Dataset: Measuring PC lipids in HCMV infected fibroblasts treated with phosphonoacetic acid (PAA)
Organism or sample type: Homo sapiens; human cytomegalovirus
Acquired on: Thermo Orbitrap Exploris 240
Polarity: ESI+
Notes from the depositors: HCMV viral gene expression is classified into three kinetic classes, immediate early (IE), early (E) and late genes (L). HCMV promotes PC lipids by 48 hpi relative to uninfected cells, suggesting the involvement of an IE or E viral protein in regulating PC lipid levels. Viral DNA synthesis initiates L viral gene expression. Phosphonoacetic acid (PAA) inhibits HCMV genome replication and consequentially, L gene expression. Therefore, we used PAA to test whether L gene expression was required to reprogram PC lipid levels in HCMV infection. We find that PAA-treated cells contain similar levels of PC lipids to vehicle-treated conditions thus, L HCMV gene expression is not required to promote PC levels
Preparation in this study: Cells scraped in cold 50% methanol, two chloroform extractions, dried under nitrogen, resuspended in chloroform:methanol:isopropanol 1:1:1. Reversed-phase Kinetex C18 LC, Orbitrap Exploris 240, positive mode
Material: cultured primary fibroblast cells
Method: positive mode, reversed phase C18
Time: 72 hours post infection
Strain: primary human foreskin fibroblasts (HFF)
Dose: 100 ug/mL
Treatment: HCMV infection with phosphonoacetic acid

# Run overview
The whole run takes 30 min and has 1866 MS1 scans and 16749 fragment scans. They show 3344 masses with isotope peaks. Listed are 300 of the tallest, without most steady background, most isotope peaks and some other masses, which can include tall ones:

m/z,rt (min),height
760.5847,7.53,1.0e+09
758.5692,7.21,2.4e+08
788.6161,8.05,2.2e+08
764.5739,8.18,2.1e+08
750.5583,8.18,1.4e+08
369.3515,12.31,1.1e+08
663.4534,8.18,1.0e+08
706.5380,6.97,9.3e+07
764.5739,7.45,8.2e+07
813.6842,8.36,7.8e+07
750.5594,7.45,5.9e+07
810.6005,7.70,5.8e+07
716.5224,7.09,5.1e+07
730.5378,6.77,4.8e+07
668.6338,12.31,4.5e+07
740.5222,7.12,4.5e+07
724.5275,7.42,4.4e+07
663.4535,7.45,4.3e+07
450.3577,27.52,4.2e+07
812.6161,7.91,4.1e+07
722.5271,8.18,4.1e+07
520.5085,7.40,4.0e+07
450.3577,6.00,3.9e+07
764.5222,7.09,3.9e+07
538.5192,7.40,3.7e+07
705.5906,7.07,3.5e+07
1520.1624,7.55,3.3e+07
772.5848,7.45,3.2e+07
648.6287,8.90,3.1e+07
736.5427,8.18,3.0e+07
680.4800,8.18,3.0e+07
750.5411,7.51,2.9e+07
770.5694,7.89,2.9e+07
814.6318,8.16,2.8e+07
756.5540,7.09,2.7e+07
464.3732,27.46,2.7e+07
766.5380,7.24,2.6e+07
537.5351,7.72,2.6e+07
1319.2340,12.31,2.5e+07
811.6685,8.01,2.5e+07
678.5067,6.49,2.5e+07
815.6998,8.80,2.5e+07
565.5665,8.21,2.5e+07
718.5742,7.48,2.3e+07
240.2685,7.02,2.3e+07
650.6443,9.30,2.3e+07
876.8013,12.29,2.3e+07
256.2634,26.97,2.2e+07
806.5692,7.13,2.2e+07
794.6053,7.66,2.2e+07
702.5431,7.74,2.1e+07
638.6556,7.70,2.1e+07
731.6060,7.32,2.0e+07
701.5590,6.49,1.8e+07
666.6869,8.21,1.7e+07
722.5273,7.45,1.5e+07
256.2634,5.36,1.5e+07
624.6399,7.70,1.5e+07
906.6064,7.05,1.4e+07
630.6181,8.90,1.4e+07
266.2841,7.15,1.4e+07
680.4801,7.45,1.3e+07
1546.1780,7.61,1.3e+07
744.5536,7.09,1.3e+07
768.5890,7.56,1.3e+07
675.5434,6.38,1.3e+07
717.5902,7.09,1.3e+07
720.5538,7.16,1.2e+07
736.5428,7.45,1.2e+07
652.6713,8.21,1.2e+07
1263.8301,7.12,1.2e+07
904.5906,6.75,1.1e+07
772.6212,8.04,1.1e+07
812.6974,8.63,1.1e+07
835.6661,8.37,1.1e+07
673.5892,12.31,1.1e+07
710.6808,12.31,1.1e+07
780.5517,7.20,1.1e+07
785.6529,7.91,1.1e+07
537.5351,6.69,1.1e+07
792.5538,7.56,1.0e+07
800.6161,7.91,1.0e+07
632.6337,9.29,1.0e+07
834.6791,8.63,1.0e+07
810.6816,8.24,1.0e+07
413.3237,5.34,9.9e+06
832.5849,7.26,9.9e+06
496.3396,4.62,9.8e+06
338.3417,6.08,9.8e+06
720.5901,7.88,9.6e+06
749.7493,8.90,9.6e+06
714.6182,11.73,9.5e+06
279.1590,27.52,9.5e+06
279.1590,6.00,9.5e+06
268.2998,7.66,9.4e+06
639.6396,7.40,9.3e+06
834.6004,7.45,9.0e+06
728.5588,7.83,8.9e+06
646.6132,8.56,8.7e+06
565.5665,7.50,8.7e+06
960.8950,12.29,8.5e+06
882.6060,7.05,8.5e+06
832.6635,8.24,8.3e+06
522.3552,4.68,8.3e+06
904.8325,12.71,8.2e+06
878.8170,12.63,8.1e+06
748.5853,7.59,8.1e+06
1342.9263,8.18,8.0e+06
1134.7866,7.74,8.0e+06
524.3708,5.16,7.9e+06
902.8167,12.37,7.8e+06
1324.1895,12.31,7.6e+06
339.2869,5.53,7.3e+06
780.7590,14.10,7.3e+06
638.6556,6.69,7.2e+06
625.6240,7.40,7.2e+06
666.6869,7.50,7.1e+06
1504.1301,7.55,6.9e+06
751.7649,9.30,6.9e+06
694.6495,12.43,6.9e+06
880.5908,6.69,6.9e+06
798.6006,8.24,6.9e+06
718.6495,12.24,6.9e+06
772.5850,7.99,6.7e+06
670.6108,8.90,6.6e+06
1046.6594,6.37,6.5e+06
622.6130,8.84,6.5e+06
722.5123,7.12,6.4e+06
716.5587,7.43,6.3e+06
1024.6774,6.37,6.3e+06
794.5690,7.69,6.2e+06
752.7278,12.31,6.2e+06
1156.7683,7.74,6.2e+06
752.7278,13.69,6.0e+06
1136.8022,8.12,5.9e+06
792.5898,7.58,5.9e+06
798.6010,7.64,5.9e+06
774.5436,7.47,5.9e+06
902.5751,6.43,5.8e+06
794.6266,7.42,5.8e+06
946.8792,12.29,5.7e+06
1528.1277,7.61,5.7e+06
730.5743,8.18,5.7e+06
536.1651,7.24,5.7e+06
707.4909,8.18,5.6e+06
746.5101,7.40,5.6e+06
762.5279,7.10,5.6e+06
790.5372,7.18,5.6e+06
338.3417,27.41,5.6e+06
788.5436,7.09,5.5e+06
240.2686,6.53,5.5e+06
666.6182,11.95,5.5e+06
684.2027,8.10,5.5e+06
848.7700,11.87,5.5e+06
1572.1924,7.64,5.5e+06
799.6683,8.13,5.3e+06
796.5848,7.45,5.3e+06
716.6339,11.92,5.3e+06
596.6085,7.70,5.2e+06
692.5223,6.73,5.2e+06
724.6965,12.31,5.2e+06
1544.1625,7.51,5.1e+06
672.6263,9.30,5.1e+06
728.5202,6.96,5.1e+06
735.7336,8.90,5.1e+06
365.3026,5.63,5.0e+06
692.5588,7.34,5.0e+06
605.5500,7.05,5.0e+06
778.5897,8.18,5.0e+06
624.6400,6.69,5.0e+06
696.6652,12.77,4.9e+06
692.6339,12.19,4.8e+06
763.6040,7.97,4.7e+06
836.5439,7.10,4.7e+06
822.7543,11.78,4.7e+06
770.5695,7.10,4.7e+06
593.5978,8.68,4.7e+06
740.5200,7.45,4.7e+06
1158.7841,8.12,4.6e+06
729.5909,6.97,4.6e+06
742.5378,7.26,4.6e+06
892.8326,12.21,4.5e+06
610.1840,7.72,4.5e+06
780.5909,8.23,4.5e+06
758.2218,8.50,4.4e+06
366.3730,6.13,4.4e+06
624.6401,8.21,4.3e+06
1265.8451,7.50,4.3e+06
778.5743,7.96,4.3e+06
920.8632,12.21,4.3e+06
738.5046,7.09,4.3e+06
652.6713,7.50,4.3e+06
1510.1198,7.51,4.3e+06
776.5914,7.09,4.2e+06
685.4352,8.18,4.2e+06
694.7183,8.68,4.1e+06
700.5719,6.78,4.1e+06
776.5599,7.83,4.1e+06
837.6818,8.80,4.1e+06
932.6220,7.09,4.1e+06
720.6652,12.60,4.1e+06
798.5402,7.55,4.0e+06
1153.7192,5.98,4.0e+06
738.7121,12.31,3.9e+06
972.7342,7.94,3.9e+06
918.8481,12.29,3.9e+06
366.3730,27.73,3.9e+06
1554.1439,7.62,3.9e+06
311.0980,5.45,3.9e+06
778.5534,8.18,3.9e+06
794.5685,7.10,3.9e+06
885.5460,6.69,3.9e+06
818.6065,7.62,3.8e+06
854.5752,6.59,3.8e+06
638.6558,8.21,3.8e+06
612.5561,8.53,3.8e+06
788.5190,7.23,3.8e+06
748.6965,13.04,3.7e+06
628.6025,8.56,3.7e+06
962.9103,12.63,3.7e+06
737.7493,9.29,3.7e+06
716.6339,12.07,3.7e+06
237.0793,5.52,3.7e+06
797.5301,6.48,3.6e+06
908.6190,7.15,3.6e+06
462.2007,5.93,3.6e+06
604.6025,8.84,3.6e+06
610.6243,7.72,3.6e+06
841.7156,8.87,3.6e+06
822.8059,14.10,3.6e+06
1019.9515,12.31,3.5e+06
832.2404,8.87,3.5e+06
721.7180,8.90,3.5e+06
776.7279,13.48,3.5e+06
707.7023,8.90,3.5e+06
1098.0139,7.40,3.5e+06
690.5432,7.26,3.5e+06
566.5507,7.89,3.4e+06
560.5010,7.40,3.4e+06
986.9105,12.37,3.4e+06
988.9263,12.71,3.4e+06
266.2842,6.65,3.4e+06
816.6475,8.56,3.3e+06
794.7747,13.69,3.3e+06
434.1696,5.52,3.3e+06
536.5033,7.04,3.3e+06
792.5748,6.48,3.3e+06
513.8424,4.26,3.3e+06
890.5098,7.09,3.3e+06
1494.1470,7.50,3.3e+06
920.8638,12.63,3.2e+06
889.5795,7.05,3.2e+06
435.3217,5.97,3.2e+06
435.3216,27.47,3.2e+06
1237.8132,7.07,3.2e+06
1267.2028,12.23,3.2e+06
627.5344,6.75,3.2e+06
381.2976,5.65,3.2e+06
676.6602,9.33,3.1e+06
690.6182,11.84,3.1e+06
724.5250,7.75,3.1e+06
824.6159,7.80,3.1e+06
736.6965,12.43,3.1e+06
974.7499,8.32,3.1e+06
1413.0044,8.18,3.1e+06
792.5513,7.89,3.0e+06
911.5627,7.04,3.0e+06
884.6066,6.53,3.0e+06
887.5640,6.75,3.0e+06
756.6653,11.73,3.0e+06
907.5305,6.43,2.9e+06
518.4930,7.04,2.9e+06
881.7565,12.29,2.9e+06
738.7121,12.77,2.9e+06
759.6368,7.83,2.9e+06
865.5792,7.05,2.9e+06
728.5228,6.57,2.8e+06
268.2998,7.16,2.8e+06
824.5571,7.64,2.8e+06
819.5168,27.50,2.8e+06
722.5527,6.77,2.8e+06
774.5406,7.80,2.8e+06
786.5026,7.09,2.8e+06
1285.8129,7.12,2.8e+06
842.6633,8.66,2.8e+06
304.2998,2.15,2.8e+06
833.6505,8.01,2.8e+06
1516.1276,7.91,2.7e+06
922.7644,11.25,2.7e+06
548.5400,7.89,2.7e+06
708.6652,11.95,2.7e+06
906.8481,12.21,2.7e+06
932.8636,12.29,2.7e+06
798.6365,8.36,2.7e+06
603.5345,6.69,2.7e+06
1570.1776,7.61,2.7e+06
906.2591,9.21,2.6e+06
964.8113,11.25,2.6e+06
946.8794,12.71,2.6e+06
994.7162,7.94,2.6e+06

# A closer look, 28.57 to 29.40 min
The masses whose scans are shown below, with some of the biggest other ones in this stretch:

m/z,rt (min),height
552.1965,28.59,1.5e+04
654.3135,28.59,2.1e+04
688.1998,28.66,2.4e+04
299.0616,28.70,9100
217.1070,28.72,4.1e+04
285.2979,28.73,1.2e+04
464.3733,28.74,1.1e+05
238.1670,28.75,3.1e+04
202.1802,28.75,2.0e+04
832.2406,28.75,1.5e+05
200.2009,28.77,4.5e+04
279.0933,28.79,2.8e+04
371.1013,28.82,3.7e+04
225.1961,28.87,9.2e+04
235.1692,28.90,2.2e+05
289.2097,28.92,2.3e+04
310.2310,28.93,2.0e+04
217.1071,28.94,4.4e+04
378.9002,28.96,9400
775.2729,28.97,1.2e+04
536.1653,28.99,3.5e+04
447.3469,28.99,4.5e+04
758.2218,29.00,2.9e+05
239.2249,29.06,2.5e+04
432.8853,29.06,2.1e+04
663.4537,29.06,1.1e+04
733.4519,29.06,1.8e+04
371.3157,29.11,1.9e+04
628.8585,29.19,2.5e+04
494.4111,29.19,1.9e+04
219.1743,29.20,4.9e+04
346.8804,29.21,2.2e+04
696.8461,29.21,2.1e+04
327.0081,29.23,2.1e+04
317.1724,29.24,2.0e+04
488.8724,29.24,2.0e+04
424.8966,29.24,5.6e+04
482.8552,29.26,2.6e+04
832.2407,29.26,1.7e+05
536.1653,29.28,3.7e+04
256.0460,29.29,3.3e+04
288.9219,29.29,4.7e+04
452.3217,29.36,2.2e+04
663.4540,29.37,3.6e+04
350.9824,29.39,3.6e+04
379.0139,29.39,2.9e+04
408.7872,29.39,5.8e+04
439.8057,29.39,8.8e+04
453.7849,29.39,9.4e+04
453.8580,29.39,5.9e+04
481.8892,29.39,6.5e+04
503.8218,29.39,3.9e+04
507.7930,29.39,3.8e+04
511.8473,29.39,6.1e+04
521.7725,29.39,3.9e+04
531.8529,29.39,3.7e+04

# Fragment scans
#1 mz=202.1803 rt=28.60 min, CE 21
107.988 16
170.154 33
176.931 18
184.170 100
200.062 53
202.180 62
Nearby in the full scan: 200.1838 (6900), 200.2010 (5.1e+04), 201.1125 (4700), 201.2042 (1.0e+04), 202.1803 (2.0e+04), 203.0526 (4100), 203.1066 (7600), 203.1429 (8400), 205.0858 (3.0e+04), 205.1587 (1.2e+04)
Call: Ion formula C11H24NO2+; adduct and structure open. (p = 1.00).
Annotated peaks: 170.154 C10H20NO+ (loss of CH4O) | 184.170 C11H22NO+ (loss of H2O) | 202.180 C11H24NO2+ (precursor)
Ranked candidates for C11H23NO2 [M+H]+: 30% 11-aminoundecanoicacid, NCCCCCCCCCCC(=O)O | 70% none of these

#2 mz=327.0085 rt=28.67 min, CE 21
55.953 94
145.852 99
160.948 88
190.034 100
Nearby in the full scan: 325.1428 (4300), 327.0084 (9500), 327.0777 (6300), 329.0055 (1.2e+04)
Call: Likely inorganic or metal-containing ion. (p = 0.65)

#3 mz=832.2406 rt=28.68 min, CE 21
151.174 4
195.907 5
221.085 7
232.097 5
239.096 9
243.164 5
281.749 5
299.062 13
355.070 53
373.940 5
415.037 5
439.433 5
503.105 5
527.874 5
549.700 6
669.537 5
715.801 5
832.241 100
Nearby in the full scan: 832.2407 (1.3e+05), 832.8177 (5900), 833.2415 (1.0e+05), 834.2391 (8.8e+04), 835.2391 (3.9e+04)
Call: Likely siloxane background ion. (p = 0.95)

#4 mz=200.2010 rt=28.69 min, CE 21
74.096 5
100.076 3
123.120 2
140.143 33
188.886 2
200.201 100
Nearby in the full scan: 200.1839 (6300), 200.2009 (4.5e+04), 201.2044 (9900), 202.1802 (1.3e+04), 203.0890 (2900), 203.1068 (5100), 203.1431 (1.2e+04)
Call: Ion formula C12H26NO+; adduct and structure open. (p = 1.00).
Annotated peaks: 74.096 C4H12N+ | 100.076 C5H10NO+ | 140.143 C9H18N+ (loss of C3H8O) | 200.201 C12H26NO+ (precursor)

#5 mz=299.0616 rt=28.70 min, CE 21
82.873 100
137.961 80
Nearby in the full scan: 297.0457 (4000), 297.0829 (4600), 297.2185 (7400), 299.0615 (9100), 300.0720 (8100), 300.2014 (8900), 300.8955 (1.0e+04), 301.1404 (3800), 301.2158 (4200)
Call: Tentative composition C20H12OP+. May be an in-source fragment.

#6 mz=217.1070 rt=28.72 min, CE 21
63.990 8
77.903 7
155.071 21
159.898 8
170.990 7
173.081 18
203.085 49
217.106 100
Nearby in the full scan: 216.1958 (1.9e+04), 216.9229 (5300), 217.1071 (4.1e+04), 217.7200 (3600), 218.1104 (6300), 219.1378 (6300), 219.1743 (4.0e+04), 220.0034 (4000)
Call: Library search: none. No confident formula.

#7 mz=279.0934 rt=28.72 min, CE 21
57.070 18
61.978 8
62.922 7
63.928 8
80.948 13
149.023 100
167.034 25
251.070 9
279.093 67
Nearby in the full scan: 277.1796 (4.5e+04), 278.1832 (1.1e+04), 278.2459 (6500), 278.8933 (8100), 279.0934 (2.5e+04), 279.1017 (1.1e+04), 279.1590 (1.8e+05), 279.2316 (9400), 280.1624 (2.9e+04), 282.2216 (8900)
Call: Tentative composition C18H16OP+. The call may need more than this one scan. Much of the strong signal is not assigned to this ion. The spectrum may be mixed.

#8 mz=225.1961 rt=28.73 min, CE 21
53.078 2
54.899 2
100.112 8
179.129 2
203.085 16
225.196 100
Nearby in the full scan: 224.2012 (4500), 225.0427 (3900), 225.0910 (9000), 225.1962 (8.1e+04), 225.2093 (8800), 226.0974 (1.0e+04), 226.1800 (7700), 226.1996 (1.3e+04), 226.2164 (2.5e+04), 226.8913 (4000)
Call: Tentative composition C13H25N2O+.

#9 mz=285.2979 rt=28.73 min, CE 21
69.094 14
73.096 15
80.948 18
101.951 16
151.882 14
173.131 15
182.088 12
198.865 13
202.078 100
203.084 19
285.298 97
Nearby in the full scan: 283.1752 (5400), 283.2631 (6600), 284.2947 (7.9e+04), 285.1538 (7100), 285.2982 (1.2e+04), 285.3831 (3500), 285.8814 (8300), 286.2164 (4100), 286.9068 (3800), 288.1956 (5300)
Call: Tentative composition C18H38NO+. What was isolated is the M+1 isotope of that ion. The spectrum may be mixed.

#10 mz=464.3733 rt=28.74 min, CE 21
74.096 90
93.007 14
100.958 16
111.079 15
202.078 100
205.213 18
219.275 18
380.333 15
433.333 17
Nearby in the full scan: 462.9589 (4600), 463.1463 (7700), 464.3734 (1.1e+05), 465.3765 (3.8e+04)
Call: Tentative composition C28H50NO4+.

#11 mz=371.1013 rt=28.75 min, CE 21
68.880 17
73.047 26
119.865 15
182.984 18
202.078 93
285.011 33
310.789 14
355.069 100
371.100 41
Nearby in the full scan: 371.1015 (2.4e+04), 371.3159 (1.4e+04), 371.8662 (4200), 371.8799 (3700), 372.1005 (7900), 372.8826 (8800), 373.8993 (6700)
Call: Likely siloxane background ion. A better scan would help confirm this. (p = 0.93)

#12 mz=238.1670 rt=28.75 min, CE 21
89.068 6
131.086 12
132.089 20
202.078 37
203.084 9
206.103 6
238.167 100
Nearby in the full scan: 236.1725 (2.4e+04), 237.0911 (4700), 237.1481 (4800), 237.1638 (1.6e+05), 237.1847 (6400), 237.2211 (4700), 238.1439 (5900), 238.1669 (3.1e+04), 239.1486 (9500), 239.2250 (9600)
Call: Tentative composition C18H21+. What was isolated is the M+1 isotope of that ion.

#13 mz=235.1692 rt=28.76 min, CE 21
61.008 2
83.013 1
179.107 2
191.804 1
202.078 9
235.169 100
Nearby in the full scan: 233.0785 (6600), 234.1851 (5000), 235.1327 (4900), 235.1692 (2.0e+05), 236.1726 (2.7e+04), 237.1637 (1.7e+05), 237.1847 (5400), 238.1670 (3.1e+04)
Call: Tentative composition C15H23O2+.

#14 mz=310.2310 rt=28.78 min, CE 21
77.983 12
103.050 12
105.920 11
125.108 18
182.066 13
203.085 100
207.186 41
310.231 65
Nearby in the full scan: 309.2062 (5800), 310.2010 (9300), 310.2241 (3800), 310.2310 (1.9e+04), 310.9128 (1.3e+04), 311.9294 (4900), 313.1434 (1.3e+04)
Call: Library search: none. No confident formula. The spectrum may be mixed.

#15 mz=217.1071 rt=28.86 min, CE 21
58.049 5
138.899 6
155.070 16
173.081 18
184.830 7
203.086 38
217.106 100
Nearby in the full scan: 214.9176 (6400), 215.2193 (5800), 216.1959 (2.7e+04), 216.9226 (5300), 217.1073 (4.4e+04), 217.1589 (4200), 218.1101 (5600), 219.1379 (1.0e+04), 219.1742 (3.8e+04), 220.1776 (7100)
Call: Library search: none. No confident formula.

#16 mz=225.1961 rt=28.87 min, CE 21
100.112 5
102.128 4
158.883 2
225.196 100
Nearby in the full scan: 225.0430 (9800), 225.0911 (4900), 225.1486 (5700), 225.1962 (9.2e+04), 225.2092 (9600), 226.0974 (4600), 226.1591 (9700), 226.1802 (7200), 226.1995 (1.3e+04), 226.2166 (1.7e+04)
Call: Ion formula C13H25N2O+; adduct and structure open. (p = 0.96).
Annotated peaks: 100.112 C6H14N+ | 102.128 C6H16N+ | 225.196 C13H25N2O+ (precursor)
Ranked candidates for C13H24N2O [M+H]+: 36% Dicyclohexylurea, O=C(NC1CCCCC1)NC1CCCCC1 | 64% none of these

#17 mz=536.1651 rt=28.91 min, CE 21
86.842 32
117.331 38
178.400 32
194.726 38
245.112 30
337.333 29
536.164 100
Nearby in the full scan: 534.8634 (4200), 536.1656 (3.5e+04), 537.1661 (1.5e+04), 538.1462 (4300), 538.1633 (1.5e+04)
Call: Likely siloxane background ion. A better scan would help confirm this. (p = 0.93)

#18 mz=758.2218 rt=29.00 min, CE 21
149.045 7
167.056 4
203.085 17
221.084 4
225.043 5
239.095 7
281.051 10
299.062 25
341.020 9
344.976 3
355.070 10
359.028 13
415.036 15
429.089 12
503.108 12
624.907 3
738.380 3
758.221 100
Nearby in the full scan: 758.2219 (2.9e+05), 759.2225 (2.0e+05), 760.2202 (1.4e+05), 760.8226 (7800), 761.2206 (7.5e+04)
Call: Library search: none. No confident formula.

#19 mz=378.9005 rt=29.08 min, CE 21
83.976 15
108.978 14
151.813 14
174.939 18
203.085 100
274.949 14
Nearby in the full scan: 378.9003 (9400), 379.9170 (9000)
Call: Likely inorganic or metal-containing ion. (p = 0.65)

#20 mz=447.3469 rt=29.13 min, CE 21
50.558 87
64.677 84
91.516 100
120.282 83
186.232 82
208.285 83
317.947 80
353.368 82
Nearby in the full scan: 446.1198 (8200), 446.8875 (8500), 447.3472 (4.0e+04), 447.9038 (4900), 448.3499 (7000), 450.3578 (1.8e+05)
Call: Tentative composition C28H47O4+. Much of the strong signal is not assigned to this ion.

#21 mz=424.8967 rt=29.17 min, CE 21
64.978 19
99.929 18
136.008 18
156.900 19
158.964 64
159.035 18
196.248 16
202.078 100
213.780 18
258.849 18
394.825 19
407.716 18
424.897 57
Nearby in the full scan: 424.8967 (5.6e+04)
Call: Likely inorganic or metal-containing ion. (p = 0.65)

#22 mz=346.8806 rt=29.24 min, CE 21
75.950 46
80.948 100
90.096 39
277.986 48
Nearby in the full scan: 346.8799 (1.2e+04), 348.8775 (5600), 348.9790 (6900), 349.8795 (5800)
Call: Likely inorganic or metal-containing ion. (p = 0.65)

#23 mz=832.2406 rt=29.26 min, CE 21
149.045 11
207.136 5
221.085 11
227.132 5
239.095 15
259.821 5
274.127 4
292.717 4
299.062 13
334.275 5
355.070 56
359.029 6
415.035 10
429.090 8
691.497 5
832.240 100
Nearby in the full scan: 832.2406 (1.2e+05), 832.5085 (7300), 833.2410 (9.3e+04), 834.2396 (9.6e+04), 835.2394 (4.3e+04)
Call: Likely siloxane background ion. (p = 0.95)

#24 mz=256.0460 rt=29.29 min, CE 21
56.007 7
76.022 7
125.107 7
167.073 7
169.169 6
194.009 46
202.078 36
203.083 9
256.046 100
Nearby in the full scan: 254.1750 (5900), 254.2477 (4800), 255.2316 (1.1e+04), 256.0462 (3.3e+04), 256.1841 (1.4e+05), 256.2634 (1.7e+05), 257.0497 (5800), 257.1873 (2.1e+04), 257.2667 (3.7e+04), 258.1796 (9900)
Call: Tentative composition C11H14NO2S2+. A better scan would help confirm this. The spectrum may be mixed.

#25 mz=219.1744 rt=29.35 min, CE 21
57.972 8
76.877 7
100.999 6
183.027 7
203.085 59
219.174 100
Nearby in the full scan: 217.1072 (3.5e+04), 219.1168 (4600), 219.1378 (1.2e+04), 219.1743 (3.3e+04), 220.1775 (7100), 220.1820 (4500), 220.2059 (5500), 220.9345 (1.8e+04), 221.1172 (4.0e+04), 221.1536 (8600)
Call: Tentative composition C15H23O+.

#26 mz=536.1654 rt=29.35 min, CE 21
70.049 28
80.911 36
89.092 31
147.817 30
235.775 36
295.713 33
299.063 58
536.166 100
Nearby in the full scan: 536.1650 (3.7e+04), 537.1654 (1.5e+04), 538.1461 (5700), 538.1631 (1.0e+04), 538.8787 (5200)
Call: Likely siloxane background ion. A better scan would help confirm this. (p = 0.93)

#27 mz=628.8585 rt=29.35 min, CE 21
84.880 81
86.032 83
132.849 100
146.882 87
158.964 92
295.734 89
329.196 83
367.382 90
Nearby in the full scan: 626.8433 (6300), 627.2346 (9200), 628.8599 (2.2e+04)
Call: Likely inorganic or metal-containing ion. (p = 0.65)

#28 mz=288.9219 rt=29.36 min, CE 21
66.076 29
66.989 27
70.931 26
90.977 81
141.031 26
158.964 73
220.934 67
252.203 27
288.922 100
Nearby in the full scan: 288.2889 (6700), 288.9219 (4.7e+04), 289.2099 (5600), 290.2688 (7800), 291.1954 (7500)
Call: Likely inorganic or metal-containing ion. A better scan would help confirm this. (p = 0.78)

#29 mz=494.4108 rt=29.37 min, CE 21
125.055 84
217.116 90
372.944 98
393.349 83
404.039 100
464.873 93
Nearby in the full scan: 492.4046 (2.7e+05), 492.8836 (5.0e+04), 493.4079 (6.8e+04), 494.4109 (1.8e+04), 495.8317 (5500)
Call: Tentative composition C30H54NO4+. What was isolated is the M+2 isotope of that ion.

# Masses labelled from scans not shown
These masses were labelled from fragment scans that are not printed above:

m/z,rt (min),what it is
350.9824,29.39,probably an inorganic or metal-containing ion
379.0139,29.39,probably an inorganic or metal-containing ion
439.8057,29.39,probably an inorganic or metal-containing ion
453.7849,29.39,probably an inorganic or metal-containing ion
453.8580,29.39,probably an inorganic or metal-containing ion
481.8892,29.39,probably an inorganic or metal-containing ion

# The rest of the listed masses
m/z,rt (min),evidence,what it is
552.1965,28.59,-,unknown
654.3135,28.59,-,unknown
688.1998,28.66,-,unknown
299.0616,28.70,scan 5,tentatively C20H12OP+
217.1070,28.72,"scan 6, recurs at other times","unknown (perhaps background, or a peak's tail)"
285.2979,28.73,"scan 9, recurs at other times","perhaps an isotope peak of C18H38NO+ (perhaps background, or a peak's tail)"
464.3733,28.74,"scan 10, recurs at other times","tentatively C28H50NO4+ (perhaps background, or a peak's tail)"
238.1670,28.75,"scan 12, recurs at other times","perhaps an isotope peak of C18H21+ (perhaps background, or a peak's tail)"
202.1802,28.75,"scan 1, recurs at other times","C11H24NO2+ (perhaps background, or a peak's tail)"
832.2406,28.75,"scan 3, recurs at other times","probably a siloxane background ion (perhaps background, or a peak's tail)"
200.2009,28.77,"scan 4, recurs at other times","C12H26NO+ (perhaps background, or a peak's tail)"
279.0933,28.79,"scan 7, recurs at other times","tentatively C18H16OP+ (the spectrum may be mixed) (perhaps background, or a peak's tail)"
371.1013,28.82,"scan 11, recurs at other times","probably a siloxane background ion (perhaps background, or a peak's tail)"
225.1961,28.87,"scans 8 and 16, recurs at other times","tentatively C13H25N2O+ (perhaps background, or a peak's tail)"
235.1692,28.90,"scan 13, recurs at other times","tentatively C15H23O2+ (perhaps background, or a peak's tail)"
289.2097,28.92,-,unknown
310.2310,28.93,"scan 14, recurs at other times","unknown (perhaps background, or a peak's tail)"
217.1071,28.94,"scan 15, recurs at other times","unknown (perhaps background, or a peak's tail)"
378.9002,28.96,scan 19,probably an inorganic or metal-containing ion
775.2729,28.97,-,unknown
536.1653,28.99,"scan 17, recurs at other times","probably a siloxane background ion (perhaps background, or a peak's tail)"
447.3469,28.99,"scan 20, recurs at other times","tentatively C28H47O4+ (the spectrum may be mixed) (perhaps background, or a peak's tail)"
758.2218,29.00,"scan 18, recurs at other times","unknown (perhaps background, or a peak's tail)"
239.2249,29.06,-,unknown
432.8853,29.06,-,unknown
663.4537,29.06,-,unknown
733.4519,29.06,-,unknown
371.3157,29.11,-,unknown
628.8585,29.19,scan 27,probably an inorganic or metal-containing ion
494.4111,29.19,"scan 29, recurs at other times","perhaps an isotope peak of C30H54NO4+ (perhaps background, or a peak's tail)"
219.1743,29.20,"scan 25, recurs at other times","tentatively C15H23O+ (perhaps background, or a peak's tail)"
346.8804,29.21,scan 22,probably an inorganic or metal-containing ion
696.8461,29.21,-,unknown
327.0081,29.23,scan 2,probably an inorganic or metal-containing ion
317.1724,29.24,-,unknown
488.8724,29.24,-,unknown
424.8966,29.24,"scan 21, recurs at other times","probably an inorganic or metal-containing ion (perhaps background, or a peak's tail)"
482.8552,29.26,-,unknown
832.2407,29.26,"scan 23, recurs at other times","probably a siloxane background ion (perhaps background, or a peak's tail)"
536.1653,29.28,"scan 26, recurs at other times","probably a siloxane background ion (perhaps background, or a peak's tail)"
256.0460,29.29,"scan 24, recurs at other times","tentatively C11H14NO2S2+ (the spectrum may be mixed) (perhaps background, or a peak's tail)"
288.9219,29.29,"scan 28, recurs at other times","probably an inorganic or metal-containing ion (perhaps background, or a peak's tail)"
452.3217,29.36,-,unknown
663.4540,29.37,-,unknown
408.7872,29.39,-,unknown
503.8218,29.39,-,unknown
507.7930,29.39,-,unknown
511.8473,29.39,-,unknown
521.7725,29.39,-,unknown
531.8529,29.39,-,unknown